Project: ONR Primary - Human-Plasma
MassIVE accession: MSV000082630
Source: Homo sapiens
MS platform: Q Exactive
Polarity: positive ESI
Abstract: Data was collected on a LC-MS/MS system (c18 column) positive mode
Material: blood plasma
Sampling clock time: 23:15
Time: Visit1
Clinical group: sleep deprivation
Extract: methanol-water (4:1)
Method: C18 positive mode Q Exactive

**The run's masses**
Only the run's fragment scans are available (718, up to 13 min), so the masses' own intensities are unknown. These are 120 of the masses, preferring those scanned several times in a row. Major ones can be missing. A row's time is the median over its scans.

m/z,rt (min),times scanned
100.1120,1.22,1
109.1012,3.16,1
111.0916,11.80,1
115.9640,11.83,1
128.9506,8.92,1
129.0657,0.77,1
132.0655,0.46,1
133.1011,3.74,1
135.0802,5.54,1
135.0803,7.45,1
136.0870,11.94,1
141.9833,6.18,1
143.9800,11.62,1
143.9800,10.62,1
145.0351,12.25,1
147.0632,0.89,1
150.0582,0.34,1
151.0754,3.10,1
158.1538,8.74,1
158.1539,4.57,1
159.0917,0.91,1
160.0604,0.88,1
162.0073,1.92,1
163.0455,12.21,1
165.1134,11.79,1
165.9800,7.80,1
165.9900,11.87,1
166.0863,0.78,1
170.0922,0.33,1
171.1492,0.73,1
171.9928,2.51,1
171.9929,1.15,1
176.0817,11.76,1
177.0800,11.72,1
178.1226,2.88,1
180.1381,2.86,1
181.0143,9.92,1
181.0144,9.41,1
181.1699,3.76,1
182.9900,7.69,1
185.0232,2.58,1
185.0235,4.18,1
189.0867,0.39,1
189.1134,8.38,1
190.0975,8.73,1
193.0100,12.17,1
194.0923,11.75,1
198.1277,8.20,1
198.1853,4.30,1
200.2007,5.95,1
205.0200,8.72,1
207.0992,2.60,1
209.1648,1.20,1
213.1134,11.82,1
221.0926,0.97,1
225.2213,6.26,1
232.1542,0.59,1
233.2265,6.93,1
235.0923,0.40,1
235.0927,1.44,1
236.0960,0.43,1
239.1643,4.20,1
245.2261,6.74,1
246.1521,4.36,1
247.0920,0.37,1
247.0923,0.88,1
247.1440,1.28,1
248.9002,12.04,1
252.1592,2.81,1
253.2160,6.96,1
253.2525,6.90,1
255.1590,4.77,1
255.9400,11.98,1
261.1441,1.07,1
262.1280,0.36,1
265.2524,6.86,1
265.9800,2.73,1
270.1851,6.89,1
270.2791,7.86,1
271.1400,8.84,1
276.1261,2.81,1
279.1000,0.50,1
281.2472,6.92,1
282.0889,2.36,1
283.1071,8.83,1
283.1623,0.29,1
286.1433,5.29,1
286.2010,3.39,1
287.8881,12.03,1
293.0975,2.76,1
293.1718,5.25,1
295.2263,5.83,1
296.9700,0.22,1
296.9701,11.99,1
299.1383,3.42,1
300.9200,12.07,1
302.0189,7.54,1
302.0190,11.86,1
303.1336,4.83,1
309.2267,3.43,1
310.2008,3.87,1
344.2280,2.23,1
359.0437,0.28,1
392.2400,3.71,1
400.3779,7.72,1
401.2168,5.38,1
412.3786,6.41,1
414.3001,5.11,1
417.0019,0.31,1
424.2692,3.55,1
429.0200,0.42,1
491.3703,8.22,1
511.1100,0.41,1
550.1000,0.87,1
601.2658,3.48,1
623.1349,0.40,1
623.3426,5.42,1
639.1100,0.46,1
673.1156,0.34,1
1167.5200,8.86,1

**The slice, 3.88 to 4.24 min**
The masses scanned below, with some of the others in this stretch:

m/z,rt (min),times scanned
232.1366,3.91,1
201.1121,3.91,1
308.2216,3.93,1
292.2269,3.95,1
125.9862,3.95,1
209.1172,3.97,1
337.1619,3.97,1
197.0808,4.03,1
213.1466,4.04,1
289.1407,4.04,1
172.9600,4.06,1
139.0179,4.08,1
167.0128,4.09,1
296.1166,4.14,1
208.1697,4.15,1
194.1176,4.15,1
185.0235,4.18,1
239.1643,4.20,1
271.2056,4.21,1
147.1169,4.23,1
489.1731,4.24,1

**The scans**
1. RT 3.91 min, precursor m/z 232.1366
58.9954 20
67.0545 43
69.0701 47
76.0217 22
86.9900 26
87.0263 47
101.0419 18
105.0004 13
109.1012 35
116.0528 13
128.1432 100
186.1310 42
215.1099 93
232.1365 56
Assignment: [M+H]+ of C11H21NO2S, probably 2-heptyl-1,3-thiazolidine-4-carboxylic acid, CCCCCCCC1NC(C(=O)O)CS1. Class: Carboxylic acids and derivatives.
Assigned peaks:
m/z 232.1365 C11H22NO2S+ (precursor)
m/z 215.1099 C11H19O2S+
m/z 186.1310 C10H20NS+
m/z 128.1432 C8H18N+
m/z 116.0528 C5H10NS+
m/z 109.1012 C8H13+
m/z 105.0004 C3H5O2S+
m/z 101.0419 C5H9S+
m/z 87.0263 C4H7S+
m/z 86.9900 C3H3OS+
m/z 76.0217 C2H6NS+
m/z 69.0701 C5H9+
m/z 67.0545 C5H7+
m/z 58.9954 C2H3S+
Candidates for C11H21NO2S [M+H]+, with the chance of each:
2-heptyl-1,3-thiazolidine-4-carboxylic acid, CCCCCCCC1NC(C(=O)O)CS1 (0.71)
2-heptan-3-yl-1,3-thiazolidine-4-carboxylic acid, CCCCC(CC)C1NC(C(=O)O)CS1 (0.03)
something else (0.26)

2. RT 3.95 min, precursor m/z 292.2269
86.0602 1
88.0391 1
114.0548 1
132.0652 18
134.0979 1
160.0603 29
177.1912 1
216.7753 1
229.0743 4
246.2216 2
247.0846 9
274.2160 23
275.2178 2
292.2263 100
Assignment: Tentative composition C18H30NO2+.

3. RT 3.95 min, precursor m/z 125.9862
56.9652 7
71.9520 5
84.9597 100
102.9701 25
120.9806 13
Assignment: Likely calcium adduct ion: CaC3H4NO2+.

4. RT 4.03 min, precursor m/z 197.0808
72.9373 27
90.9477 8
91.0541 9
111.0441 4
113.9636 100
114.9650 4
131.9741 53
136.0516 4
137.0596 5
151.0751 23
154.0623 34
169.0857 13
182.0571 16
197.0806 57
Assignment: Ion C10H13O4+, likely [M+H]+ of C10H12O4; structure open. Some main peaks are unassigned, so the spectrum may be mixed.

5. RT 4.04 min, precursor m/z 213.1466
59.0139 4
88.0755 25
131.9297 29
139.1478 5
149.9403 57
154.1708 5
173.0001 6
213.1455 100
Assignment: Likely inorganic or metal-containing ion.

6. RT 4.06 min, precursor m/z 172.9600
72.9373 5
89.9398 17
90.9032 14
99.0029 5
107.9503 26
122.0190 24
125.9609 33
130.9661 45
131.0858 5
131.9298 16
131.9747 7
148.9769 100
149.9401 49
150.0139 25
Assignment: Likely inorganic or metal-containing ion.

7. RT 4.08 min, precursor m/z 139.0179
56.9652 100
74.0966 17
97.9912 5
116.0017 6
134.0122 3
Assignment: Likely inorganic or metal-containing ion.

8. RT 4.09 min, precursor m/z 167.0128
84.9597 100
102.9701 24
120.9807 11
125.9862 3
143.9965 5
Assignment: Likely inorganic or metal-containing ion.

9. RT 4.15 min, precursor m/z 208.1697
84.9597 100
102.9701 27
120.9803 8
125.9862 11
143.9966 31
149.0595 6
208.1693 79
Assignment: Tentative composition C13H22NO+. This scan alone may not settle the call. Some main peaks are unassigned, so the spectrum may be mixed.

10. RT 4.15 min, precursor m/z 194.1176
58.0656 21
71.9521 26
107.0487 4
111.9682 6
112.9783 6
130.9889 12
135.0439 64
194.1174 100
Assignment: Ion C11H16NO2+, likely [M]+ of C11H16NO2; structure open.
Assigned peaks:
m/z 194.1174 C11H16NO2+ (precursor)
m/z 135.0439 C8H7O2+
m/z 107.0487 C7H7O+
m/z 58.0656 C3H8N+
Candidates for C11H16NO2 [M]+, with the chance of each:
(4-carboxyphenyl)methyl-trimethylazanium, C[N+](C)(C)Cc1ccc(C(=O)O)cc1 (0.48)
(3-carboxyphenyl)methyl-trimethylazanium, C[N+](C)(C)Cc1cccc(C(=O)O)c1 (0.03)
something else (0.49)

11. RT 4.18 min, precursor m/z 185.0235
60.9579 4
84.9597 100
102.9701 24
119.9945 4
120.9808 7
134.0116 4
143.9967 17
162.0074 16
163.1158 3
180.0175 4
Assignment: Likely calcium adduct ion: CaC5H9N2O3+.

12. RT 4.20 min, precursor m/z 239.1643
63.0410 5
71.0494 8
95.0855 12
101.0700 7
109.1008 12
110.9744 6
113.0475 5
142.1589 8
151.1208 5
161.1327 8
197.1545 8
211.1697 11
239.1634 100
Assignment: Tentative composition C14H23O3+.
Assigned peaks:
m/z 239.1634 C14H23O3+ (precursor)
m/z 211.1697 C13H23O2+
m/z 161.1327 C12H17+
m/z 109.1008 C8H13+
m/z 95.0855 C7H11+
m/z 71.0494 C4H7O+
Candidates for C14H22O3 [M+H]+, with the chance of each:
geranyl acetoacetate, CC(=O)CC(=O)OCC=C(C)CCC=C(C)C (0.14)
ethyl (4E,6E)-6,8-dimethyl-3-oxodeca-4,6-dienoate, CCOC(=O)CC(=O)C=CC(C)=CC(C)CC (0.04)
something else (0.82)

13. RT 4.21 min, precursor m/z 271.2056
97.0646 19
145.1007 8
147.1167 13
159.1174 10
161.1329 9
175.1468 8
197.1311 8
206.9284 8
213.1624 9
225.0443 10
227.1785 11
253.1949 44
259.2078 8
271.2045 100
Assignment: Composition C19H27O+; not identified further. Class: Steroids and steroid derivatives. This scan alone may not settle the call.
Assigned peaks:
m/z 271.2045 C19H27O+ (precursor)
m/z 253.1949 C19H25+
m/z 227.1785 C17H23+
m/z 161.1329 C12H17+
m/z 159.1174 C12H15+
m/z 147.1167 C11H15+
m/z 145.1007 C11H13+
m/z 97.0646 C6H9O+

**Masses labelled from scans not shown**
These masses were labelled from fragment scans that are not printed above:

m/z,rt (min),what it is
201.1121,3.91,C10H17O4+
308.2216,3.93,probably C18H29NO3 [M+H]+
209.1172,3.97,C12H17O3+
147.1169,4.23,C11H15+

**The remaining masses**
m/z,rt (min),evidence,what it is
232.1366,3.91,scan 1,"likely 2-heptyl-1,3-thiazolidine-4-carboxylic acid, C11H21NO2S [M+H]+"
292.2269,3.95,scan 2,tentatively C18H30NO2+
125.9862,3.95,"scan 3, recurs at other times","probably a calcium adduct ion (perhaps background, or a peak's tail)"
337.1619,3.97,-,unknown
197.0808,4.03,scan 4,probably C10H12O4 [M+H]+ (the spectrum may be mixed)
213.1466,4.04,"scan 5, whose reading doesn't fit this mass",unknown
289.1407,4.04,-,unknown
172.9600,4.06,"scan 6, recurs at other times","probably an inorganic or metal-containing ion (perhaps background, or a peak's tail)"
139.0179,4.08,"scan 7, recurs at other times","probably an inorganic or metal-containing ion (perhaps background, or a peak's tail)"
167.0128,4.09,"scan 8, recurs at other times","probably an inorganic or metal-containing ion (perhaps background, or a peak's tail)"
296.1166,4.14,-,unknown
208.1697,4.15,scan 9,tentatively C13H22NO+ (the spectrum may be mixed)
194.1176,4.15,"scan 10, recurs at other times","probably C11H16NO2 [M]+ (perhaps background, or a peak's tail)"
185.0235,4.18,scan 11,probably a calcium adduct ion
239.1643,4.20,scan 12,tentatively C14H23O3+
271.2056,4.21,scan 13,probably C19H27O+
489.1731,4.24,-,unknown